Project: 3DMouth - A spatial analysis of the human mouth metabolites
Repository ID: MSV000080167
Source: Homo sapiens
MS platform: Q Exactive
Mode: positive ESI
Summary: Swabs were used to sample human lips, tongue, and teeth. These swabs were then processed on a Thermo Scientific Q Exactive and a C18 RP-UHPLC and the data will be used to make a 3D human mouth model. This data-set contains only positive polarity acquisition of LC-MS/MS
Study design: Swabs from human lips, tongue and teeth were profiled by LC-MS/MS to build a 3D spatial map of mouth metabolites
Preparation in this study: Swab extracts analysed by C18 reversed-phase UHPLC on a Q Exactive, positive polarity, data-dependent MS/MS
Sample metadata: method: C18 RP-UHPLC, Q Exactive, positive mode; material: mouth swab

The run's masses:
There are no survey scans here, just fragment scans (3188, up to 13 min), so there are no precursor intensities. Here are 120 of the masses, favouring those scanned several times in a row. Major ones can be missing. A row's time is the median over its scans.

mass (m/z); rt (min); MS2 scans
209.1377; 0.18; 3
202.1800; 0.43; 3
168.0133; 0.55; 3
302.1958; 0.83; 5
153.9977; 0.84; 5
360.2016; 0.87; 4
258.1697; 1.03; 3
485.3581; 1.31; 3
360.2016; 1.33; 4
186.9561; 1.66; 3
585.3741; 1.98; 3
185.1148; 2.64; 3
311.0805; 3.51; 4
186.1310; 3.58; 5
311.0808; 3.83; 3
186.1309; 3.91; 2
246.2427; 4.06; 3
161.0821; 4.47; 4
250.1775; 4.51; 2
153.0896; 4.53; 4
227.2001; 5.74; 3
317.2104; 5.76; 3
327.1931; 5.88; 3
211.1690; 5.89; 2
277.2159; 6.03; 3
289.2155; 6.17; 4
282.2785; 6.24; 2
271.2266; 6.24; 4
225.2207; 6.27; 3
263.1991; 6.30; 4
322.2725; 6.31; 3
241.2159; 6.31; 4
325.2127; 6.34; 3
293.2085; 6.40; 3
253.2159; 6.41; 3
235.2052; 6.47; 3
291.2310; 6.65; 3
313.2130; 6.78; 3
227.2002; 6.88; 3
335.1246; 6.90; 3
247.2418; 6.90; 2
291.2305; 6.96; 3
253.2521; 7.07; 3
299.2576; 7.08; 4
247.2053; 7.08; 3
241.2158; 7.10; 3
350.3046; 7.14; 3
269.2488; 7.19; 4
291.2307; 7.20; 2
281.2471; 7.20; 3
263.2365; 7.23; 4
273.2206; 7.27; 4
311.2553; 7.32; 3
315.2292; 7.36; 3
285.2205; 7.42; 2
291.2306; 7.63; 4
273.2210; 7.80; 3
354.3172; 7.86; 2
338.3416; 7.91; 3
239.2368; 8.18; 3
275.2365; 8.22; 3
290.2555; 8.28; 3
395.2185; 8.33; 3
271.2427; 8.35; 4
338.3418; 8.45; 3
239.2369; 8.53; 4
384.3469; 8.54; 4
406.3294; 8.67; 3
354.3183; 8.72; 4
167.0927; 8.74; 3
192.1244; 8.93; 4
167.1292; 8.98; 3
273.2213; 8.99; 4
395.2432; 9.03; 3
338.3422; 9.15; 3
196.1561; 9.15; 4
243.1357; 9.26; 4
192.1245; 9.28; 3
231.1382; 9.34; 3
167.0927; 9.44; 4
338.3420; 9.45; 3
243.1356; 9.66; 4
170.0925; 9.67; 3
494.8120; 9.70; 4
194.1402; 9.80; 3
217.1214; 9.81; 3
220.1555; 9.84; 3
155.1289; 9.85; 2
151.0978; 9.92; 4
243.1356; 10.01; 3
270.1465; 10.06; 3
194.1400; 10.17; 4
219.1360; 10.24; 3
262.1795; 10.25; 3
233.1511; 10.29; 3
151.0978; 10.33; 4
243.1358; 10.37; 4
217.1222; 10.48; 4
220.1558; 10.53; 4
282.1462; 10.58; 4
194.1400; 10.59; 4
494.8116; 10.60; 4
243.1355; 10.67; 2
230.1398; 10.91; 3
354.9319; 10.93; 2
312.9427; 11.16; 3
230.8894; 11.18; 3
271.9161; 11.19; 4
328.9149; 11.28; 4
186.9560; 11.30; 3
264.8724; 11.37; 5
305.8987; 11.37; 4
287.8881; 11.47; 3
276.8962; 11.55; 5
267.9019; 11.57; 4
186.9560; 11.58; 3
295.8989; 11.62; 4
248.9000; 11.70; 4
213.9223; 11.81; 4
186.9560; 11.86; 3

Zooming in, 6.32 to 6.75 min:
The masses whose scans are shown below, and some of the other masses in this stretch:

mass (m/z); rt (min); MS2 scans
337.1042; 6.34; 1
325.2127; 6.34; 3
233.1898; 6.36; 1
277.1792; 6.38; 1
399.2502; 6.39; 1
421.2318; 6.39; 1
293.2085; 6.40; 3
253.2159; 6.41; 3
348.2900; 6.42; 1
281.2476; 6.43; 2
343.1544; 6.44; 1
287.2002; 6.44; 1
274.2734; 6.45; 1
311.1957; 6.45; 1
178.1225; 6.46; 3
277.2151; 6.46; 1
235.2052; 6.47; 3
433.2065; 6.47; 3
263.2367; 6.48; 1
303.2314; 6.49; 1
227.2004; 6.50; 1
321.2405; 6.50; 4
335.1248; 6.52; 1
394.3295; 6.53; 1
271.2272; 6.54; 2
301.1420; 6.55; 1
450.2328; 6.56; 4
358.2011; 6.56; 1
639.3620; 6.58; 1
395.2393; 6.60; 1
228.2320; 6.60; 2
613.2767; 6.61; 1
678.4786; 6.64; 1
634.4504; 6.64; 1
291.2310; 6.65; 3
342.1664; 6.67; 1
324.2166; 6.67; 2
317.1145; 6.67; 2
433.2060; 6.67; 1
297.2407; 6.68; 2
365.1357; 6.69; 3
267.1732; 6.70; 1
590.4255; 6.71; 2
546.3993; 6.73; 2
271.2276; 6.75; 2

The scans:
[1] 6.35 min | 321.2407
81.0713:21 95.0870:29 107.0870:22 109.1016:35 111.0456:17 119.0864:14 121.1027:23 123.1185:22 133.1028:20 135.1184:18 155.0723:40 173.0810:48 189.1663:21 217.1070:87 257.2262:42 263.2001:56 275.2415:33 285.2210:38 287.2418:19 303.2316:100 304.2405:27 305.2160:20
Neutral losses: H2O to 303.2316, 2 H2O to 285.2210, CH2O2 + H2O to 257.2262. By mass alone: 121.1027 C9H13+, 119.0864 C9H11+, 109.1016 C8H13+, 107.0870 C8H11+.

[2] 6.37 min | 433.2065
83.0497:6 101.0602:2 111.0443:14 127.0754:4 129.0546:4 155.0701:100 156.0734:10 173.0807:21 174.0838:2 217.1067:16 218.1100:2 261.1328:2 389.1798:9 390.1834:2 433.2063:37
[M+H]+ of C20H32O10; best candidate, uncertain: 1,4,7,14,17,20-hexaoxacyclohexacosane-8,13,21,26-tetrone, O=C1CCCCC(=O)OCCOCCOC(=O)CCCCC(=O)OCCOCCO1. Class: Carboxylic acids and derivatives.
Candidates for C20H32O10 [M+H]+, with the chance of each:
  67% 1,4,7,14,17,20-hexaoxacyclohexacosane-8,13,21,26-tetrone, O=C1CCCCC(=O)OCCOCCOC(=O)CCCCC(=O)OCCOCCO1
  33% something else
Peaks:
  433.2063 = C20H33O10+ precursor
  389.1798 = C18H29O9+
  217.1067 = C10H17O5+
  173.0807 = C8H13O4+
  155.0701 = C8H11O3+
  129.0546 = C6H9O3+
  127.0754 = C7H11O2+
  111.0443 = C6H7O2+
  83.0497 = C5H7O+

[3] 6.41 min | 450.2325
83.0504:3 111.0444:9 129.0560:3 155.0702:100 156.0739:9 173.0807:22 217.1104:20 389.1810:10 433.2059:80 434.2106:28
Likely 1,4,7,14,17,20-hexaoxacyclohexacosane-8,13,21,26-tetrone, O=C1CCCCC(=O)OCCOCCOC(=O)CCCCC(=O)OCCOCCO1 (C20H32O10, [M+NH4]+). Class: Carboxylic acids and derivatives.
Candidates for C20H32O10 [M+NH4]+, with the chance of each:
  74% 1,4,7,14,17,20-hexaoxacyclohexacosane-8,13,21,26-tetrone, O=C1CCCCC(=O)OCCOCCOC(=O)CCCCC(=O)OCCOCCO1
  26% something else
Peaks:
  433.2059 = C20H33O10+
  389.1810 = C18H29O9+
  217.1104 = C13H15NO2+•
  173.0807 = C8H13O4+
  155.0702 = C8H11O3+
  111.0444 = C6H7O2+

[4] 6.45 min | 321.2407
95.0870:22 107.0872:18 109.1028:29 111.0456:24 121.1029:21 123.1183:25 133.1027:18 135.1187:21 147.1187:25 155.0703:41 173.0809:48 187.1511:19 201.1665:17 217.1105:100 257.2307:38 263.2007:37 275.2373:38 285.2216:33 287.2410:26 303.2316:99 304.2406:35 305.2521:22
Neutral losses: H2O to 303.2316, 2 H2O to 285.2216, CH2O2 to 275.2373. By mass alone: 123.1183 C9H15+, 111.0456 C6H7O2+.

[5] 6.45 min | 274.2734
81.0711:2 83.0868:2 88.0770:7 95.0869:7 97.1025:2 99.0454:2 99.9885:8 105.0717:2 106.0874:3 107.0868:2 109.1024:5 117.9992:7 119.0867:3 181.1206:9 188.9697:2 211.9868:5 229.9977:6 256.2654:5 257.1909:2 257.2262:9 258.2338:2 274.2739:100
Ion formula probably C16H36NO2+.

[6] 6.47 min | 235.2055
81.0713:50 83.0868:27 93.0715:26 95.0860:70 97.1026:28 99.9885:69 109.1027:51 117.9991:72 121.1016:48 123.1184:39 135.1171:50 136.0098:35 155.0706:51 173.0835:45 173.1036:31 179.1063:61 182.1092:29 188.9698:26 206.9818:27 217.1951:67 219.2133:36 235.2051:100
Ion formula probably C16H27O+.

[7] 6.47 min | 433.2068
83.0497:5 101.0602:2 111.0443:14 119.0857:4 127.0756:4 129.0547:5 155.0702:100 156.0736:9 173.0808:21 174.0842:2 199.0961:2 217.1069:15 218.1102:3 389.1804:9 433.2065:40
[M+H]+ of C20H32O10; best candidate, uncertain: 1,4,7,14,17,20-hexaoxacyclohexacosane-8,13,21,26-tetrone, O=C1CCCCC(=O)OCCOCCOC(=O)CCCCC(=O)OCCOCCO1. Class: Carboxylic acids and derivatives.
Candidates for C20H32O10 [M+H]+, with the chance of each:
  67% 1,4,7,14,17,20-hexaoxacyclohexacosane-8,13,21,26-tetrone, O=C1CCCCC(=O)OCCOCCOC(=O)CCCCC(=O)OCCOCCO1
  33% something else
Peaks:
  433.2065 = C20H33O10+ precursor
  389.1804 = C18H29O9+
  217.1069 = C10H17O5+
  173.0808 = C8H13O4+
  155.0702 = C8H11O3+
  129.0547 = C6H9O3+
  127.0756 = C7H11O2+
  111.0443 = C6H7O2+
  83.0497 = C5H7O+

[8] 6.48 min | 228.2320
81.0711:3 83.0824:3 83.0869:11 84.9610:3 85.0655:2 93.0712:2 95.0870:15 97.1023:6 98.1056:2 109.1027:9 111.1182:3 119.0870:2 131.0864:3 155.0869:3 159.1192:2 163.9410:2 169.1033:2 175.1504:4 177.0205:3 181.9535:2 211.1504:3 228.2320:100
Ion formula probably C14H30NO+.

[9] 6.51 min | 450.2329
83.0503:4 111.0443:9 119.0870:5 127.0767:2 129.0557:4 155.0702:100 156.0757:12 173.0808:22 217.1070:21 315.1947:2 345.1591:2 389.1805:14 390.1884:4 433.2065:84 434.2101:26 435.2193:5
Likely 1,4,7,14,17,20-hexaoxacyclohexacosane-8,13,21,26-tetrone, O=C1CCCCC(=O)OCCOCCOC(=O)CCCCC(=O)OCCOCCO1 (C20H32O10, [M+NH4]+).
Candidates for C20H32O10 [M+NH4]+, with the chance of each:
  74% 1,4,7,14,17,20-hexaoxacyclohexacosane-8,13,21,26-tetrone, O=C1CCCCC(=O)OCCOCCOC(=O)CCCCC(=O)OCCOCCO1
  26% something else
Peaks:
  433.2065 = C20H33O10+
  389.1805 = C18H29O9+
  217.1070 = C10H17O5+
  173.0808 = C8H13O4+
  155.0702 = C8H11O3+
  119.0870 = C9H11+
  111.0443 = C6H7O2+
  83.0503 = C5H7O+

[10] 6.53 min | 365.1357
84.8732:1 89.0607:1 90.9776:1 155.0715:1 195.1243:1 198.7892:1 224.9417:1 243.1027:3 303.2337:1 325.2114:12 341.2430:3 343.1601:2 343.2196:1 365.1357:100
Composition C20H22NaO5+; not identified further. This ion alone may not settle the call.

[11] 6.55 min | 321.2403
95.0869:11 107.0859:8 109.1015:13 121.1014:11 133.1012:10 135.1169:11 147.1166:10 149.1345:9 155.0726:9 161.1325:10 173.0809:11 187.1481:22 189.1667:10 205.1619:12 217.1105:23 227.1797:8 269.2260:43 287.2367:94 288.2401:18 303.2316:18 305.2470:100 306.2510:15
Ion formula probably C18H34NaO3+.

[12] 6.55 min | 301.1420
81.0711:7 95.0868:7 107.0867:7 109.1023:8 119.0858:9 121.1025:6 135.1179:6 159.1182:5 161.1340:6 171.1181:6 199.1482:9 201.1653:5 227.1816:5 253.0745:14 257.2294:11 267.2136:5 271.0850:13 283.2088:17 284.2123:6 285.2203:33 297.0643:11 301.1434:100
Ion formula probably C16H22NaO4+. This scan alone may not settle the call.

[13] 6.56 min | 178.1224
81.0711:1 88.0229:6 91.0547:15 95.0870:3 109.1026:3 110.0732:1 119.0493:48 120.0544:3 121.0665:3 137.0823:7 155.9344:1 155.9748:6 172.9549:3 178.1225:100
Composition C11H16NO+; not identified further. This scan alone may not settle the call.
Peaks:
  178.1225 = C11H16NO+ precursor
  119.0493 = C8H7O+
  109.1026 = C8H13+
  95.0870 = C7H11+
  91.0547 = C7H7+

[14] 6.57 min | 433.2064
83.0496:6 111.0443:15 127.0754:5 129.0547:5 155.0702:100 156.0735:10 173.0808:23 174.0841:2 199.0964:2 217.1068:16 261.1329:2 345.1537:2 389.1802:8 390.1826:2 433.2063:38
[M+H]+ of C20H32O10; best candidate, uncertain: 1,4,7,14,17,20-hexaoxacyclohexacosane-8,13,21,26-tetrone, O=C1CCCCC(=O)OCCOCCOC(=O)CCCCC(=O)OCCOCCO1. Class: Carboxylic acids and derivatives.
Candidates for C20H32O10 [M+H]+, with the chance of each:
  67% 1,4,7,14,17,20-hexaoxacyclohexacosane-8,13,21,26-tetrone, O=C1CCCCC(=O)OCCOCCOC(=O)CCCCC(=O)OCCOCCO1
  33% something else
Peaks:
  433.2063 = C20H33O10+ precursor
  389.1802 = C18H29O9+
  217.1068 = C10H17O5+
  173.0808 = C8H13O4+
  155.0702 = C8H11O3+
  129.0547 = C6H9O3+
  127.0754 = C7H11O2+
  111.0443 = C6H7O2+
  83.0496 = C5H7O+

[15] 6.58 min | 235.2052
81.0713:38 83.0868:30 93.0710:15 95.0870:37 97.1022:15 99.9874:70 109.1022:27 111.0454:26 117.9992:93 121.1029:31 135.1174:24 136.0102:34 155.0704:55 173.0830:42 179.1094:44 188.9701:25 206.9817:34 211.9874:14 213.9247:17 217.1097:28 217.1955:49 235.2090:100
Composition C16H27O+; not identified further. This scan alone may not settle the call.

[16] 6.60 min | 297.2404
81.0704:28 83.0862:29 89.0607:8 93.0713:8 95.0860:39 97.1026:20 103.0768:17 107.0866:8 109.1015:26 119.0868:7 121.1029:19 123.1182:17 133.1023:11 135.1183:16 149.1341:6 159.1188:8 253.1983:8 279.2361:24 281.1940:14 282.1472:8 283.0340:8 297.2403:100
Ion formula probably C16H34NaO3+.
Peaks:
  297.2403 = C16H34NaO3+ precursor
  149.1341 = C11H17+
  135.1183 = C10H15+
  123.1182 = C9H15+
  109.1015 = C8H13+
  107.0866 = C8H11+
  103.0768 = C5H11O2+
  97.1026 = C7H13+
  95.0860 = C7H11+
  93.0713 = C7H9+
  83.0862 = C6H11+
  81.0704 = C6H9+

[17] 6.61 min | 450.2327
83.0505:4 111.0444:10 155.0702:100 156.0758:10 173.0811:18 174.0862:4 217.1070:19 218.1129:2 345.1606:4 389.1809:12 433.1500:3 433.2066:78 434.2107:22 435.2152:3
Likely 1,4,7,14,17,20-hexaoxacyclohexacosane-8,13,21,26-tetrone, O=C1CCCCC(=O)OCCOCCOC(=O)CCCCC(=O)OCCOCCO1 (C20H32O10, [M+NH4]+). Class: Carboxylic acids and derivatives.
Candidates for C20H32O10 [M+NH4]+, with the chance of each:
  74% 1,4,7,14,17,20-hexaoxacyclohexacosane-8,13,21,26-tetrone, O=C1CCCCC(=O)OCCOCCOC(=O)CCCCC(=O)OCCOCCO1
  26% something else
Peaks:
  433.2066 = C20H33O10+
  389.1809 = C18H29O9+
  217.1070 = C10H17O5+
  173.0811 = C8H13O4+
  155.0702 = C8H11O3+
  111.0444 = C6H7O2+
  83.0505 = C5H7O+

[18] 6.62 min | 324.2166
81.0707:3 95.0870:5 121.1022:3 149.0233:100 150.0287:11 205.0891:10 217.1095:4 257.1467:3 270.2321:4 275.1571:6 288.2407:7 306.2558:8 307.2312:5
Ion formula probably C18H30NO4+. Class: Benzene and substituted derivatives. This scan alone may not settle the call.
Peaks:
  149.0233 = C8H5O3+
  95.0870 = C7H11+

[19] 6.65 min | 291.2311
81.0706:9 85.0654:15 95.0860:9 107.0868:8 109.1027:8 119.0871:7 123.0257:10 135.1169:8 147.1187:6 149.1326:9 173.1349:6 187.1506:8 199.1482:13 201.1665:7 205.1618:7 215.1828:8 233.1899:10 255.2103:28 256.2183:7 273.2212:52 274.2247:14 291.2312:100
Ion C19H31O2+, likely [M+H]+ of C19H30O2; structure open.
Candidates for C19H30O2 [M+H]+, with the chance of each:
  32% Dihydrotestosterone, CC12CCC3C(CCC4CC(=O)CCC43C)C1CCC2O
  18% CC12CC(=O)CC1CCC1C2CCC2(C)C1CCC2(C)O
  9% CC1(O)CCC2C3CCC4CC(=O)CCC4C3CCC21C
  3% CC12CCC3C(CCC4CCC(=O)CC43C)C1CCC2O (in silico)
  38% something else
Peaks:
  291.2312 = C19H31O2+ precursor
  273.2212 = C19H29O+
  256.2183 = C19H28+•
  255.2103 = C19H27+
  233.1899 = C16H25O+
  149.1326 = C11H17+
  135.1169 = C10H15+
  109.1027 = C8H13+
  107.0868 = C8H11+
  95.0860 = C7H11+
  85.0654 = C5H9O+
  81.0706 = C6H9+

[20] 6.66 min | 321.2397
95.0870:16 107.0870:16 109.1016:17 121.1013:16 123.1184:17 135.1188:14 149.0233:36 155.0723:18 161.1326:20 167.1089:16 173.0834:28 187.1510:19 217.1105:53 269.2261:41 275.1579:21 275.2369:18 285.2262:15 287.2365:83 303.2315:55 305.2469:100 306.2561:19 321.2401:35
Ion formula probably C18H34NaO3+. This scan alone may not settle the call.

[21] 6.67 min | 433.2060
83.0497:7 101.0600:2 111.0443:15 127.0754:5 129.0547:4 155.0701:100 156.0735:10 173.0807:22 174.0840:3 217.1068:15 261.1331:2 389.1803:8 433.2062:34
[M+H]+ of C20H32O10; best candidate, uncertain: 1,4,7,14,17,20-hexaoxacyclohexacosane-8,13,21,26-tetrone, O=C1CCCCC(=O)OCCOCCOC(=O)CCCCC(=O)OCCOCCO1. Class: Carboxylic acids and derivatives.
Candidates for C20H32O10 [M+H]+, with the chance of each:
  67% 1,4,7,14,17,20-hexaoxacyclohexacosane-8,13,21,26-tetrone, O=C1CCCCC(=O)OCCOCCOC(=O)CCCCC(=O)OCCOCCO1
  33% something else
Peaks:
  433.2062 = C20H33O10+ precursor
  389.1803 = C18H29O9+
  217.1068 = C10H17O5+
  173.0807 = C8H13O4+
  155.0701 = C8H11O3+
  129.0547 = C6H9O3+
  127.0754 = C7H11O2+
  111.0443 = C6H7O2+
  83.0497 = C5H7O+

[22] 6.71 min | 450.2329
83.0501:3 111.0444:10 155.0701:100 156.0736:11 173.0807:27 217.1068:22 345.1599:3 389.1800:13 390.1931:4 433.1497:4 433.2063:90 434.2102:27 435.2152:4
Likely 1,4,7,14,17,20-hexaoxacyclohexacosane-8,13,21,26-tetrone, O=C1CCCCC(=O)OCCOCCOC(=O)CCCCC(=O)OCCOCCO1 (C20H32O10, [M+NH4]+). Class: Carboxylic acids and derivatives.
Candidates for C20H32O10 [M+NH4]+, with the chance of each:
  74% 1,4,7,14,17,20-hexaoxacyclohexacosane-8,13,21,26-tetrone, O=C1CCCCC(=O)OCCOCCOC(=O)CCCCC(=O)OCCOCCO1
  26% something else
Peaks:
  433.2063 = C20H33O10+
  389.1800 = C18H29O9+
  217.1068 = C10H17O5+
  173.0807 = C8H13O4+
  155.0701 = C8H11O3+
  111.0444 = C6H7O2+

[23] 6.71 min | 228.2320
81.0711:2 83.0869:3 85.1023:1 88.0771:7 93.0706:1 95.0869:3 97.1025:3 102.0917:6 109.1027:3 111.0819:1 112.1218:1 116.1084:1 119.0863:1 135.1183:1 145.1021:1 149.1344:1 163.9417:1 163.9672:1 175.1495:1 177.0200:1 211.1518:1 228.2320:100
[M+H]+ of C14H29NO; probably Tetradecanamide, CCCCCCCCCCCCCC(N)=O or a near isomer. Class: Fatty Acyls.
Peaks:
  228.2320 = C14H30NO+ precursor
  116.1084 = C6H14NO+
  111.0819 = C7H11O+
  109.1027 = C8H13+
  102.0917 = C5H12NO+
  97.1025 = C7H13+
  95.0869 = C7H11+
  93.0706 = C7H9+
  88.0771 = C4H10NO+
  85.1023 = C6H13+
  83.0869 = C6H11+
  81.0711 = C6H9+

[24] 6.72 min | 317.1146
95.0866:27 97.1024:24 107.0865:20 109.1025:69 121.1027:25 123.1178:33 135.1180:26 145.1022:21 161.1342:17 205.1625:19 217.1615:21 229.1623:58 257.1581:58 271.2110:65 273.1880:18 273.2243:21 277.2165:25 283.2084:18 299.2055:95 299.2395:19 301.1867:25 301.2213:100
Ion formula probably C16H22KO4+. This ion alone may not settle the call.

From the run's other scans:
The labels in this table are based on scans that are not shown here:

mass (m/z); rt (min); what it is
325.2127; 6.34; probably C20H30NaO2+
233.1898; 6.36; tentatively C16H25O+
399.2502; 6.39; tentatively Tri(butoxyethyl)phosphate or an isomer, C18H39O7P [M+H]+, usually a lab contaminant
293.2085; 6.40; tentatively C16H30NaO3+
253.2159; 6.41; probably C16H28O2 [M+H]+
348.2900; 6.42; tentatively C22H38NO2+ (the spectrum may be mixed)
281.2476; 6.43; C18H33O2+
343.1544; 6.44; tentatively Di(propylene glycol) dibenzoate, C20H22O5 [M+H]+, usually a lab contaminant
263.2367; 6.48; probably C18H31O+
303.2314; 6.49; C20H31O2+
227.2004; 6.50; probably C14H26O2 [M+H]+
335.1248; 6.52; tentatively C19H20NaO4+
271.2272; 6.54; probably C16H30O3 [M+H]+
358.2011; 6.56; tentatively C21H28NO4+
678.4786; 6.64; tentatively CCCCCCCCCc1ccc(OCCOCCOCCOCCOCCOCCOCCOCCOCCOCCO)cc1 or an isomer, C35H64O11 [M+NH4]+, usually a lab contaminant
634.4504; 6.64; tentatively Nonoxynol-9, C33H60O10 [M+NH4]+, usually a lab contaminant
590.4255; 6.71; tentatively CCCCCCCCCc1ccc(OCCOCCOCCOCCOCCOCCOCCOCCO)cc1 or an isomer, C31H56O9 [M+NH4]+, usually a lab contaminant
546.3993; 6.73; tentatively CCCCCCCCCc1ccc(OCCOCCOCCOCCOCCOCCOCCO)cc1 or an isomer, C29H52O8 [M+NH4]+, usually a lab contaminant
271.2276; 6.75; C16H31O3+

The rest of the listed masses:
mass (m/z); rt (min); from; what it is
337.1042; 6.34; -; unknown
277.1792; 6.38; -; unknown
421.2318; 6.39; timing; probably [M+Na]+ of the molecule that gives 399.2502 (tentatively Tri(butoxyethyl)phosphate or an isomer), usually a lab contaminant
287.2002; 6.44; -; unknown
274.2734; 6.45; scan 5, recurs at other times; tentatively C16H36NO2+ (perhaps background, or a peak's tail)
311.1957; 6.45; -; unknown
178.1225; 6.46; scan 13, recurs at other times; probably C11H16NO+ (perhaps background, or a peak's tail)
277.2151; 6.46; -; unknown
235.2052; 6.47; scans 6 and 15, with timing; probably [M+H-H2O]+ of the molecule that gives 253.2159 (C16H28O2)
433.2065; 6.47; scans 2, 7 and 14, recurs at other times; tentatively 1,4,7,14,17,20-hexaoxacyclohexacosane-8,13,21,26-tetrone, C20H32O10 [M+H]+, usually a lab contaminant (perhaps background, or a peak's tail)
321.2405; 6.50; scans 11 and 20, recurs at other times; tentatively C18H34NaO3+ (perhaps background, or a peak's tail)
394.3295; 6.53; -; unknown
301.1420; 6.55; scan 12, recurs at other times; tentatively C16H22NaO4+ (perhaps background, or a peak's tail)
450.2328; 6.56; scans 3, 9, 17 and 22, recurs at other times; likely 1,4,7,14,17,20-hexaoxacyclohexacosane-8,13,21,26-tetrone, C20H32O10 [M+NH4]+, usually a lab contaminant (perhaps background, or a peak's tail)
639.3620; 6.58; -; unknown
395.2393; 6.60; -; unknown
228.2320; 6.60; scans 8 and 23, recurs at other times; likely Tetradecanamide or an isomer, C14H29NO [M+H]+, usually a lab contaminant (perhaps background, or a peak's tail)
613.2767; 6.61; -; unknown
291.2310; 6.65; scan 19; probably C19H30O2 [M+H]+
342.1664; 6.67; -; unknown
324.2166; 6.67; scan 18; tentatively C18H30NO4+
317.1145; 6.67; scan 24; tentatively C16H22KO4+
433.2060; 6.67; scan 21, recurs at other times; tentatively 1,4,7,14,17,20-hexaoxacyclohexacosane-8,13,21,26-tetrone, C20H32O10 [M+H]+, usually a lab contaminant (perhaps background, or a peak's tail)
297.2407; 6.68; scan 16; tentatively C16H34NaO3+
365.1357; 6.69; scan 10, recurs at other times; probably C20H22NaO5+ (perhaps background, or a peak's tail)
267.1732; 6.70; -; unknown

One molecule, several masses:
- At 6.39 min, 2 masses probably come from one molecule, tentatively Tri(butoxyethyl)phosphate or an isomer (C18H39O7P), usually a lab contaminant: 399.2502 [M+H]+ and 421.2318 [M+Na]+.
- At 6.41 min, 2 masses probably come from one molecule, C16H28O2: 253.2159 [M+H]+ and 235.2052 [M+H-H2O]+.